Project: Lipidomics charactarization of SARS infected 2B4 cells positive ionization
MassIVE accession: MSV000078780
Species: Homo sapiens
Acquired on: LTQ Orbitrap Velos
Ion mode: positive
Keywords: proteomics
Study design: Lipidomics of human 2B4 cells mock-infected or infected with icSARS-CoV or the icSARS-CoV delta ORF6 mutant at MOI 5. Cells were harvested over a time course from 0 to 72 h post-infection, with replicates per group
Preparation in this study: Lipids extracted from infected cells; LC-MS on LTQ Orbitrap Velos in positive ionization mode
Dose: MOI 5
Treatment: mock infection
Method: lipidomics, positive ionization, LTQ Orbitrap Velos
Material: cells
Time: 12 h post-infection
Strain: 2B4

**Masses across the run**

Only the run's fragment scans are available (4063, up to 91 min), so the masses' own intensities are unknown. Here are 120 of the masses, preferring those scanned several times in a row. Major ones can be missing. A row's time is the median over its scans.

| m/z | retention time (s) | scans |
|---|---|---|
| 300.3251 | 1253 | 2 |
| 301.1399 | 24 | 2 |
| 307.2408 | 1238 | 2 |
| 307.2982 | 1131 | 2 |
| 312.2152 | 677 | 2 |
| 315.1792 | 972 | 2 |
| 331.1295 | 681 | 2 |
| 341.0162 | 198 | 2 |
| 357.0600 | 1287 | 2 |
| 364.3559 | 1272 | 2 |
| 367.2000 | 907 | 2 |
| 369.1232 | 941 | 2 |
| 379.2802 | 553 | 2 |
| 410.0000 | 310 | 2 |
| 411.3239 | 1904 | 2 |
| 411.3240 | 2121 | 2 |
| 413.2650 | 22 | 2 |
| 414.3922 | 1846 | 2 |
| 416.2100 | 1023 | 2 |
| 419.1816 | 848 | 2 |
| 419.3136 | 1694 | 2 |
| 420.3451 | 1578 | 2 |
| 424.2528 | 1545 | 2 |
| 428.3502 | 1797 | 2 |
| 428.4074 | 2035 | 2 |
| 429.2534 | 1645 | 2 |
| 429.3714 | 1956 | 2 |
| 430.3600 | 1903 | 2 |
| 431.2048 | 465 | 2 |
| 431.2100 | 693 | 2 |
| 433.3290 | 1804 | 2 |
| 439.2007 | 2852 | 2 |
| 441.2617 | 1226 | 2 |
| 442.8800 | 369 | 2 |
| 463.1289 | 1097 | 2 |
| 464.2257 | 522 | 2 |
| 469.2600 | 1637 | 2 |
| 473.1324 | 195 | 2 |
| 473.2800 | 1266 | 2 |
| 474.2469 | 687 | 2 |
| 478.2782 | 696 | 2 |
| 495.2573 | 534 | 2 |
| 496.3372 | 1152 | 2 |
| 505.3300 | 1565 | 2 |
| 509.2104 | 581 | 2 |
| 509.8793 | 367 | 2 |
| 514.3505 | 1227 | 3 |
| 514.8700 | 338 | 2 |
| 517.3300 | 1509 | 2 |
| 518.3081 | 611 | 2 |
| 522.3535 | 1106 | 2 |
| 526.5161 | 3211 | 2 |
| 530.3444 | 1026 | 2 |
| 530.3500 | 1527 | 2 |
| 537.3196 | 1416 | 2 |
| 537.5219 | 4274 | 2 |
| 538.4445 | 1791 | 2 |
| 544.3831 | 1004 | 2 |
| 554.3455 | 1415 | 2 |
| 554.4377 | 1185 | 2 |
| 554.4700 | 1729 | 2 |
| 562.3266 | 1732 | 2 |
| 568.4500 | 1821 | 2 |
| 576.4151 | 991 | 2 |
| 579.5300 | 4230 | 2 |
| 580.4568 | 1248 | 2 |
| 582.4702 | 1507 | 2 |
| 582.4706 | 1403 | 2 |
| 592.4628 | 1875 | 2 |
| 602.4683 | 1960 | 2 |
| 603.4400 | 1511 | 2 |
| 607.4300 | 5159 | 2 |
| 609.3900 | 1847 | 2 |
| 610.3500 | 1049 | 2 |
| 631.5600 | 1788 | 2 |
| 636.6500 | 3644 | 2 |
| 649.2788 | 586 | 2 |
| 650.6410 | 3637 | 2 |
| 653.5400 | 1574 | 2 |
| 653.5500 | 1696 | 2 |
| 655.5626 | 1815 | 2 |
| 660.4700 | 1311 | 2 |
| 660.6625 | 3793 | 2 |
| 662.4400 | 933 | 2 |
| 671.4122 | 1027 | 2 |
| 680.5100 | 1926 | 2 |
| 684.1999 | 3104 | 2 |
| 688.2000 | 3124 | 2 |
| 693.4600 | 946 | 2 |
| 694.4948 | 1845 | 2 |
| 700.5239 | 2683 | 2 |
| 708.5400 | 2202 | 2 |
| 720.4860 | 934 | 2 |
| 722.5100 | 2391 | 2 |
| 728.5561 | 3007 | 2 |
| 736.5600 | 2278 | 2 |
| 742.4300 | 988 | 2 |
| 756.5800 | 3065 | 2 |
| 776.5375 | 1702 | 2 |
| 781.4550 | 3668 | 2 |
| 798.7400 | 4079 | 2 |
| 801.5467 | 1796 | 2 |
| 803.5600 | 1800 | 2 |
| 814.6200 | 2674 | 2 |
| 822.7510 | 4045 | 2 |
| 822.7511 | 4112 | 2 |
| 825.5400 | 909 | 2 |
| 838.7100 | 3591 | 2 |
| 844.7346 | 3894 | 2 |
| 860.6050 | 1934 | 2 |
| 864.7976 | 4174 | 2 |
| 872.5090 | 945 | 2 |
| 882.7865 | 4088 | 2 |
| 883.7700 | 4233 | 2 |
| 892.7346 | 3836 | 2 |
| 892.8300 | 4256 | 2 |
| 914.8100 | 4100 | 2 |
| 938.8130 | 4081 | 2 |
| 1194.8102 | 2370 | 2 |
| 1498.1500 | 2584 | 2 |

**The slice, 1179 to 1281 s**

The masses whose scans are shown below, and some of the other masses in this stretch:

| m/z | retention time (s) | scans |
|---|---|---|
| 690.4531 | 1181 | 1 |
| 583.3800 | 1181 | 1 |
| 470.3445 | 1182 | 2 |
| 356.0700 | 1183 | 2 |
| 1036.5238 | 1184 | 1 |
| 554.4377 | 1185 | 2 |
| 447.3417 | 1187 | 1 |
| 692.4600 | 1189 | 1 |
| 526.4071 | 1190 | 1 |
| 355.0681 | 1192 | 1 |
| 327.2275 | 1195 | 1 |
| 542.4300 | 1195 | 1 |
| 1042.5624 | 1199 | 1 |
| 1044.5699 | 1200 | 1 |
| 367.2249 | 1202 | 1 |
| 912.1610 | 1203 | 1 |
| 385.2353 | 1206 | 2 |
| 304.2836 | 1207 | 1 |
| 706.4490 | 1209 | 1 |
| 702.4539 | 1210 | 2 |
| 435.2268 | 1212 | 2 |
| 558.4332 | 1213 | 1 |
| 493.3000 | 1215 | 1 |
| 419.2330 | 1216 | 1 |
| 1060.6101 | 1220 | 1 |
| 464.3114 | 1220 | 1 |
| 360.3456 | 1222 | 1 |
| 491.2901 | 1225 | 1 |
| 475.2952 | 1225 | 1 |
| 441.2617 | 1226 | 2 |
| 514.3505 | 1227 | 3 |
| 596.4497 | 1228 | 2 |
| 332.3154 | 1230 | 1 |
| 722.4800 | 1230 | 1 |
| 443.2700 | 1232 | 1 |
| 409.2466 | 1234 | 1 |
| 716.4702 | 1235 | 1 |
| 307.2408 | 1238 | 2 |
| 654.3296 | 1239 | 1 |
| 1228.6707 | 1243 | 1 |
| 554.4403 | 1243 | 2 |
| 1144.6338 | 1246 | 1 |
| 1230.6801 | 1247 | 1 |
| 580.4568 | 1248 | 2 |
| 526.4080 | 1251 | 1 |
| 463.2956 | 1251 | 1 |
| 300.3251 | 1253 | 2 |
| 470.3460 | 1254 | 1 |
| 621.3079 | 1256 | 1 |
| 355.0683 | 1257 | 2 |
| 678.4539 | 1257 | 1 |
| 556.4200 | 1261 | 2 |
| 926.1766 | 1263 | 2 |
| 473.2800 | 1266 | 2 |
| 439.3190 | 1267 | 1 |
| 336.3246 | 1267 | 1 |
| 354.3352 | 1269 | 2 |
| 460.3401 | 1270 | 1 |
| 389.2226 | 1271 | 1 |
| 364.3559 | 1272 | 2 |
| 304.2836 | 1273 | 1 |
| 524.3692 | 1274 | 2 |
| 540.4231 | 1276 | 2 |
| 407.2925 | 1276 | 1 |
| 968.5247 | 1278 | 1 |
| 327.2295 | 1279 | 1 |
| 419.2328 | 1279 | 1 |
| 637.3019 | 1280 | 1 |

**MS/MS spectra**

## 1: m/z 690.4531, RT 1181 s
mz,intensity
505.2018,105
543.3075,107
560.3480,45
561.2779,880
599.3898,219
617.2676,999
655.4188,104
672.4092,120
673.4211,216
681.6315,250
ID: Precursor loses H2O + NH3 to 655.4188, C3H9NO2 to 599.3898.

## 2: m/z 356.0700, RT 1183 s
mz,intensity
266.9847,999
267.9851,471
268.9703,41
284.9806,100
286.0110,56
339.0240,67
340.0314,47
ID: Likely inorganic or metal-containing ion. A better scan would help confirm this. (p = 0.71)

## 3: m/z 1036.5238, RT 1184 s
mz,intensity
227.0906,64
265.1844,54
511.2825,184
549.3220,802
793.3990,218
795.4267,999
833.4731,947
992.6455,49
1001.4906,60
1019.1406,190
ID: Ion formula probably C49H82NO22+. A better scan would help confirm this.

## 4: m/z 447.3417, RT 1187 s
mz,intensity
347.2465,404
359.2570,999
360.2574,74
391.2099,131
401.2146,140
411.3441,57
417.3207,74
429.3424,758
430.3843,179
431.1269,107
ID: Ion formula probably C26H48NaO4+. A better scan would help confirm this.

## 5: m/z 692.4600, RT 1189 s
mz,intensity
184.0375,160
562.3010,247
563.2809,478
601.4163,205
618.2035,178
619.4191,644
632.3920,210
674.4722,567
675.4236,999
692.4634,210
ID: Ion formula probably C41H62N3O6+. A better scan would help confirm this.

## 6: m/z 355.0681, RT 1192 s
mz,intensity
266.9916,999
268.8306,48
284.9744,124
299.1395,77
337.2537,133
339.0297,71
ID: Likely siloxane background ion. A better scan would help confirm this. (p = 0.93)

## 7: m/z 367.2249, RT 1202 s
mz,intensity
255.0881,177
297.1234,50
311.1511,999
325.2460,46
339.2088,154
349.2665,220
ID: The ion is C24H31O3+. Another ion of the same compound would help confirm this. Some main peaks are unassigned, so the spectrum may be mixed.

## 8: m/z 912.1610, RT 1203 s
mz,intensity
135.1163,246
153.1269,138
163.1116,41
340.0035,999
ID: [M+H]+ of C27H44N7O20P3S; a weak lead is 3-Hydroxy-3-methylglutaryl-CoA, CC(O)(CC(=O)O)CC(=O)SCCNC(=O)CCNC(=O)C(O)C(C)(C)COP(=O)(O)OP(=O)(O)OCC1OC(n2cnc3c(N)ncnc32)C(O)C1OP(=O)(O)O or something close to it. (p = 0.54).
Structure candidates for C27H44N7O20P3S [M+H]+, most likely first: 3-Hydroxy-3-methylglutaryl-CoA, CC(O)(CC(=O)O)CC(=O)SCCNC(=O)CCNC(=O)C(O)C(C)(C)COP(=O)(O)OP(=O)(O)OCC1OC(n2cnc3c(N)ncnc32)C(O)C1OP(=O)(O)O 38%; not listed 62%
Annotated peaks: 135.1163: C10H15+; 153.1269: C10H17O+; 163.1116: C11H15O+

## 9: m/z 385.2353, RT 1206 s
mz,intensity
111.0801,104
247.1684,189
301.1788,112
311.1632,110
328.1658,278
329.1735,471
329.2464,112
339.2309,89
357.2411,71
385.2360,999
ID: The ion is C24H33O4+. (p = 0.98).
Annotated peaks: 111.0801: C7H11O+; 247.1684: C16H23O2+ loss of C8H10O2; 301.1788: C19H25O3+ loss of C5H8O; 311.1632: C20H23O3+ loss of C4H10O; 328.1658: C20H24O4+•; 329.1735: C20H25O4+ loss of C4H8; 329.2464: C22H33O2+ loss of C2O2; 339.2309: C23H31O2+ loss of CH2O2; 357.2411: C23H33O3+ loss of CO; 385.2360: precursor

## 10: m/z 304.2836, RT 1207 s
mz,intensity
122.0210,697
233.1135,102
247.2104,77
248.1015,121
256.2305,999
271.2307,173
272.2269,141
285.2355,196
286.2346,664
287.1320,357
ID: Ion formula probably C17H38NO3+. A better scan would help confirm this. Some main peaks are unassigned, so the spectrum may be mixed.

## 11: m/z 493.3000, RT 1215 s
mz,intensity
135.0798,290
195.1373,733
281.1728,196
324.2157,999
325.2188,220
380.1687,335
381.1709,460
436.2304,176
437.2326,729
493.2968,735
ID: Low-mass fragments fit 135.0798 C9H11O+.

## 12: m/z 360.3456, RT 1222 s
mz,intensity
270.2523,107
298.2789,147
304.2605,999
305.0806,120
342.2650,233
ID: Ion formula probably C21H46NO3+. A better scan would help confirm this. Some main peaks are unassigned, so the spectrum may be mixed.

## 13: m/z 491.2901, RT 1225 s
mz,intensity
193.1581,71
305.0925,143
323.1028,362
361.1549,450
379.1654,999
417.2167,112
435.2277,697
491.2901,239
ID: Ion C28H44O5P+, likely [M+H]+ of C28H43O5P; structure open. (p = 0.85).
Annotated peaks: 193.1581: C13H21O+; 305.0925: C16H18O4P+ loss of C12H26O; 323.1028: C16H20O5P+ loss of C12H24; 361.1549: C20H26O4P+ loss of C8H18O; 379.1654: C20H28O5P+ loss of C8H16; 417.2167: C24H34O4P+ loss of C4H10O; 435.2277: C24H36O5P+ loss of C4H8; 491.2901: precursor

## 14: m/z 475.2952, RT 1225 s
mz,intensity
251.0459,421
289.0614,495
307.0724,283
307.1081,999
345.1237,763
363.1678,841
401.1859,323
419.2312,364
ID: Ion formula probably C28H44O4P+. The call may need more than this one scan. Some main peaks are unassigned, so the spectrum may be mixed.

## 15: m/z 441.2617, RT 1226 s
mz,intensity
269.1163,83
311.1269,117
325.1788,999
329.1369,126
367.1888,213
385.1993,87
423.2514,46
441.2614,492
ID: The ion is C27H37O5+. (p = 0.98).
Annotated peaks: 269.1163: C17H17O3+ loss of C10H20O2; 311.1269: C19H19O4+ loss of C8H18O; 325.1788: C21H25O3+ loss of C6H12O2; 329.1369: C19H21O5+ loss of C8H16; 367.1888: C23H27O4+ loss of C4H10O; 385.1993: C23H29O5+ loss of C4H8; 423.2514: C27H35O4+ loss of H2O; 441.2614: precursor

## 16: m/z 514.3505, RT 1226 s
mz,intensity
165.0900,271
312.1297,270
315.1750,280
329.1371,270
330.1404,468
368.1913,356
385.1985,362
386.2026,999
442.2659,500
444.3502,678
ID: Ion formula probably C31H48NO5+. A better scan would help confirm this. Some main peaks are unassigned, so the spectrum may be mixed.

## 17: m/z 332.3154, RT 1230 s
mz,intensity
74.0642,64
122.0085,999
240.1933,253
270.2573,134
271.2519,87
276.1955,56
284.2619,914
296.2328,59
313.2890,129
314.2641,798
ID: Ion formula probably C19H42NO3+. A better scan would help confirm this. Some main peaks are unassigned, so the spectrum may be mixed.

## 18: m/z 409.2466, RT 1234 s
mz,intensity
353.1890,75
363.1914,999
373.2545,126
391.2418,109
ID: Ion formula probably C25H33N2O3+. A better scan would help confirm this. Some main peaks are unassigned, so the spectrum may be mixed.

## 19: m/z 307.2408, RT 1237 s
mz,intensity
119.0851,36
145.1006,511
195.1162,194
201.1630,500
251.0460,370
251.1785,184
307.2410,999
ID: Precursor loses C4H8 to 251.1785. Low-mass fragments fit 145.1006 C11H13+, 119.0851 C9H11+.

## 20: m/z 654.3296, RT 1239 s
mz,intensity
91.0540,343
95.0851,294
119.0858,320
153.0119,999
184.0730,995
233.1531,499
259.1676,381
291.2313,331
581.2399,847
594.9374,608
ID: Ion formula probably C33H54NO8P2+. The call may need more than this one scan. (p = 0.65).
Annotated peaks: 91.0540: C7H7+; 95.0851: C7H11+; 119.0858: C9H11+; 184.0730: C5H15NO4P+; 233.1531: C15H21O2+; 259.1676: C17H23O2+; 291.2313: C19H31O2+; 581.2399: C29H43O8P2+ loss of C4H11N

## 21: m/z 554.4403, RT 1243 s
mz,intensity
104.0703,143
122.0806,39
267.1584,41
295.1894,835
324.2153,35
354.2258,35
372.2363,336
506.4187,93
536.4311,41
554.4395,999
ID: The ion is C32H60NO6+. (p = 0.92).
Annotated peaks: 104.0703: C4H10NO2+; 122.0806: C4H12NO3+; 267.1584: C15H23O4+; 295.1894: C17H27O4+; 324.2153: C18H30NO4+; 354.2258: C19H32NO5+; 372.2363: C19H34NO6+ loss of C13H26; 506.4187: C31H56NO4+ loss of CH4O2; 536.4311: C32H58NO5+ loss of H2O; 554.4395: precursor

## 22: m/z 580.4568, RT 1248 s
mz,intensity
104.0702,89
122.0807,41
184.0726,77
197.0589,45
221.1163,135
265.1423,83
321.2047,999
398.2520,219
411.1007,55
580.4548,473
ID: Low-mass fragments fit 104.0702 C4H10NO2+. Tentative formulas, best first: C34H62NO6+ 0.40.

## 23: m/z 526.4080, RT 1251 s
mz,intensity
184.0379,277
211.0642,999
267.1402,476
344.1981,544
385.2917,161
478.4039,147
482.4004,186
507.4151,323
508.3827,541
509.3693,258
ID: Ion formula probably C30H56NO6+.

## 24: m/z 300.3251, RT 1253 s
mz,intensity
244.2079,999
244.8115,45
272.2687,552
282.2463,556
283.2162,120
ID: The ion is C19H42NO+. A better scan would help confirm this. Some main peaks are unassigned, so the spectrum may be mixed.

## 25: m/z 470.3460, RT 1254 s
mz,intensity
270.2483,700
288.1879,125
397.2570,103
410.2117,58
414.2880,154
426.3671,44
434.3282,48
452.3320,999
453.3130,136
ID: Ion formula probably C26H48NO6+. A better scan would help confirm this.

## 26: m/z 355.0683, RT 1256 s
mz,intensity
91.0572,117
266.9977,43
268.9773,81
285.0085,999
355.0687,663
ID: Likely siloxane background ion. (p = 0.95)

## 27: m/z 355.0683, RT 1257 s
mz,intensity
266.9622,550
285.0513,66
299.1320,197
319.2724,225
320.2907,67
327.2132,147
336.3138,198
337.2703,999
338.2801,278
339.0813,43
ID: Likely siloxane background ion. A better scan would help confirm this. (p = 0.93)

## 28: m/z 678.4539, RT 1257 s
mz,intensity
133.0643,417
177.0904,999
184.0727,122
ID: Ion formula probably C38H64NO9+. (p = 0.66).
Annotated peaks: 133.0643: C9H9O+; 177.0904: C11H13O2+

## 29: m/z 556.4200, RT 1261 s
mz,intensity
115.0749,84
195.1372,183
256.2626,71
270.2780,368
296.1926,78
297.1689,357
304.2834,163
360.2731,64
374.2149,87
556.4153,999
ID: Low-mass fragments fit 115.0749 C6H11O2+. Tentative formulas, best first: C31H58NO7+ 0.32.

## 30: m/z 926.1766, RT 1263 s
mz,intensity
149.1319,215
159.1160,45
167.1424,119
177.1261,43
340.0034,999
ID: Low-mass fragments fit 167.1424 C11H19O+, 149.1319 C11H17+.

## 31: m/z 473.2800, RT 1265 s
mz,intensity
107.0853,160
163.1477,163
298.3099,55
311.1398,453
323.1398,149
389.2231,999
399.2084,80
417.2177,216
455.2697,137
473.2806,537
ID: Precursor loses H2O to 455.2697, C4H8 to 417.2177. Low-mass fragments fit 163.1477 C12H19+, 107.0853 C8H11+. Tentative formulas, best first: C28H42O4P+ 0.42.

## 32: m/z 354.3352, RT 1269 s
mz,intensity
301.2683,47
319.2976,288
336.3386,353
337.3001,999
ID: Ion formula probably C22H44NO2+.

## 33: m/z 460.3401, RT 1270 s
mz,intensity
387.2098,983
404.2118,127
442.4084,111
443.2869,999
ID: The ion is C28H46NO4+. A better scan would help confirm this. Some main peaks are unassigned, so the spectrum may be mixed.

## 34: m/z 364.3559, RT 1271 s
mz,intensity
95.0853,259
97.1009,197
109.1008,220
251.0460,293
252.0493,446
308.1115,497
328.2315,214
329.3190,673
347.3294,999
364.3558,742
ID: Tentatively the lipid FA 24:2 amide (C24H45NO, [M+H]+). (p = 0.63).
Annotated peaks: 95.0853: C7H11+; 97.1009: C7H13+; 109.1008: C8H13+; 329.3190: C24H41+ loss of H2O + NH3; 347.3294: C24H43O+ loss of NH3; 364.3558: precursor

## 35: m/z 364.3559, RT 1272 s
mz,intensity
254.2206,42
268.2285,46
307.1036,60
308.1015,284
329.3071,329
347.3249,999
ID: The ion is C24H46NO+. A better scan would help confirm this.

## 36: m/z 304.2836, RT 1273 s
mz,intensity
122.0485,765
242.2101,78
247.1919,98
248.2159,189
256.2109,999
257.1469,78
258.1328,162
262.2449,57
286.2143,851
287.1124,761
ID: The ion is C17H38NO3+. A better scan would help confirm this. Some main peaks are unassigned, so the spectrum may be mixed.

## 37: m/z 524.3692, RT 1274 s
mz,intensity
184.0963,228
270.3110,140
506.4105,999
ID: Ion formula probably C26H55NO7P+. Some main peaks are unassigned, so the spectrum may be mixed.

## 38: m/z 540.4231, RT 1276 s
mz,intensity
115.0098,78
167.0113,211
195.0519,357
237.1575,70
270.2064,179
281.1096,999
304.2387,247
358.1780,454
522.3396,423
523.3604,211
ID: Ion formula probably C31H58NO6+. Some main peaks are unassigned, so the spectrum may be mixed.

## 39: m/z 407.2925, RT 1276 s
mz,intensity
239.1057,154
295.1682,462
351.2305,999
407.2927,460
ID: Ion formula probably C28H39O2+. (p = 0.71).
Structure candidates for C28H38O2 [M+H]+, most likely first: CC(C)(C)c1cc2c(c(-c3c(O)c(C(C)(C)C)cc4c3CCCC4)c1O)CCCC2 26%; CC(C)=CC1=CC(=C2C=C(C(C)(C)C)C(=O)C(C(C)(C)C)=C2)C=C(C(C)(C)C)C1=O 5%; CC(C)C1=CC(=C=C2C=C(C(C)(C)C)C(=O)C(C(C)(C)C)=C2)C=C(C(C)(C)C)C1=O (in silico) 3%; not listed 66%
Annotated peaks: 239.1057: C16H15O2+ loss of C12H24; 295.1682: C20H23O2+ loss of C8H16; 351.2305: C24H31O2+ loss of C4H8; 407.2927: precursor

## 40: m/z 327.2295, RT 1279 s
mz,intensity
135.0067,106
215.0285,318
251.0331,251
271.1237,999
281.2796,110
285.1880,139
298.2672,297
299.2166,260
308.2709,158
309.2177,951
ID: Ion formula probably C22H31O2+. A better scan would help confirm this. Some main peaks are unassigned, so the spectrum may be mixed.

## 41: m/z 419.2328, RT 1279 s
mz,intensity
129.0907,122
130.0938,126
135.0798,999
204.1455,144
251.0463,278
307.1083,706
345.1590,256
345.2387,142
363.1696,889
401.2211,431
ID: Precursor loses C4H8 to 363.1696. Tentative formulas, best first: C24H36O4P+ 0.60. If right, neutral C24H35O4P, [M+H]+. Under C24H36O4P+: assigned ions: 401.2211 C24H34O3P+, 363.1696 C20H28O4P+, 345.1590 C20H26O3P+, 307.1083 C16H20O4P+, 251.0463 C12H12O4P+, 135.0798 C9H11O+.

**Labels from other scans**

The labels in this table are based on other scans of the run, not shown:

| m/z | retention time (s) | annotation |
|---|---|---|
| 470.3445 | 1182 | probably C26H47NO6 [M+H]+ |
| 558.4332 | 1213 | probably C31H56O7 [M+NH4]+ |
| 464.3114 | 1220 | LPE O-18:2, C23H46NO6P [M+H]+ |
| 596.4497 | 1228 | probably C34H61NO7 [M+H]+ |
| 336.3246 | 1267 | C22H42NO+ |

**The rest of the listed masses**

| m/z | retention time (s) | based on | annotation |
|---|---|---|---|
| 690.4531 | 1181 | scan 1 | unknown |
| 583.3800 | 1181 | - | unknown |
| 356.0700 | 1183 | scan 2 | probably an inorganic or metal-containing ion |
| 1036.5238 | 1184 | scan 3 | tentatively C49H82NO22+ |
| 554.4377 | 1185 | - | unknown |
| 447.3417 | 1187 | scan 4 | tentatively C26H48NaO4+ |
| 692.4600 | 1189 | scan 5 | tentatively C41H62N3O6+ |
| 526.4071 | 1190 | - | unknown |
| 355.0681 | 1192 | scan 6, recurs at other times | probably a siloxane background ion (perhaps background, or a peak's tail) |
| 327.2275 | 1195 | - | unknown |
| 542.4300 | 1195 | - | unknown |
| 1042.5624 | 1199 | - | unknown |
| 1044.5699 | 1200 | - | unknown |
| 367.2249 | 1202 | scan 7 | probably C24H31O3+ (the spectrum may be mixed) |
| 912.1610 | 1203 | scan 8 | tentatively 3-Hydroxy-3-methylglutaryl-CoA or an isomer, C27H44N7O20P3S [M+H]+ |
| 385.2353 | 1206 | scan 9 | C24H33O4+ |
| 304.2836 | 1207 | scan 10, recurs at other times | tentatively C17H38NO3+ (the spectrum may be mixed) (perhaps background, or a peak's tail) |
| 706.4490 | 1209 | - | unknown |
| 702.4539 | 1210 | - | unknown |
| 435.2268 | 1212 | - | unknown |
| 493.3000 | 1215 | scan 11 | unknown |
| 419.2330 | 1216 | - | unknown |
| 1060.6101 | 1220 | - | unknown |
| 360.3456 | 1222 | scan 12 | tentatively C21H46NO3+ (the spectrum may be mixed) |
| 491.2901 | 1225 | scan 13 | probably C28H43O5P [M+H]+ |
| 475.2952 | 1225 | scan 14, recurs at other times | tentatively C28H44O4P+ (the spectrum may be mixed) (perhaps background, or a peak's tail) |
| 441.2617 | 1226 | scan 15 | C27H37O5+ |
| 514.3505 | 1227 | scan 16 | tentatively C31H48NO5+ (the spectrum may be mixed) |
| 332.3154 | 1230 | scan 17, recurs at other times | tentatively C19H42NO3+ (the spectrum may be mixed) (perhaps background, or a peak's tail) |
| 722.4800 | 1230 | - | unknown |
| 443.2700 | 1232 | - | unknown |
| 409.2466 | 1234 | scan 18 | tentatively C25H33N2O3+ (the spectrum may be mixed) |
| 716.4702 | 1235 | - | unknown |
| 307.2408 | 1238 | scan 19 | unknown |
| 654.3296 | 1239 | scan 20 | tentatively C33H54NO8P2+ |
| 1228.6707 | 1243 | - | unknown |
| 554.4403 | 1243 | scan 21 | C32H60NO6+ |
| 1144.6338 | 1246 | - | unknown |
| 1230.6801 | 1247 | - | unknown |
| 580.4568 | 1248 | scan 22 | unknown |
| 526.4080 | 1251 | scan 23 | tentatively C30H56NO6+ |
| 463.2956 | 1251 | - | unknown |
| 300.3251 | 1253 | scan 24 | probably C19H42NO+ (the spectrum may be mixed) |
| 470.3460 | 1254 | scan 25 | tentatively C26H48NO6+ |
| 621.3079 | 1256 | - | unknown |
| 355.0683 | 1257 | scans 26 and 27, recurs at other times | probably a siloxane background ion (perhaps background, or a peak's tail) |
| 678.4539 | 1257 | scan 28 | tentatively C38H64NO9+ |
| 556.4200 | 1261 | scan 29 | unknown |
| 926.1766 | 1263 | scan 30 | unknown |
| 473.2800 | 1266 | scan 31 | unknown |
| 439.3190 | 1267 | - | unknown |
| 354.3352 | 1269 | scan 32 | tentatively C22H44NO2+ |
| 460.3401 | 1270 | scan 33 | probably C28H46NO4+ (the spectrum may be mixed) |
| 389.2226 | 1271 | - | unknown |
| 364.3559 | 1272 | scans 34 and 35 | tentatively FA 24:2 amide, C24H45NO [M+H]+ |
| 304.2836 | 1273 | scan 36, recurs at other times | probably C17H38NO3+ (the spectrum may be mixed) (perhaps background, or a peak's tail) |
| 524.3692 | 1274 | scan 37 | tentatively C26H55NO7P+ (the spectrum may be mixed) |
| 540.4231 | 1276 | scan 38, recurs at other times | tentatively C31H58NO6+ (the spectrum may be mixed) (perhaps background, or a peak's tail) |
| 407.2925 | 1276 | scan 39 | tentatively C28H39O2+ |
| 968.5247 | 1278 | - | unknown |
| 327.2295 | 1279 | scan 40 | tentatively C22H31O2+ (the spectrum may be mixed) |
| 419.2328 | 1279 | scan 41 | unknown |
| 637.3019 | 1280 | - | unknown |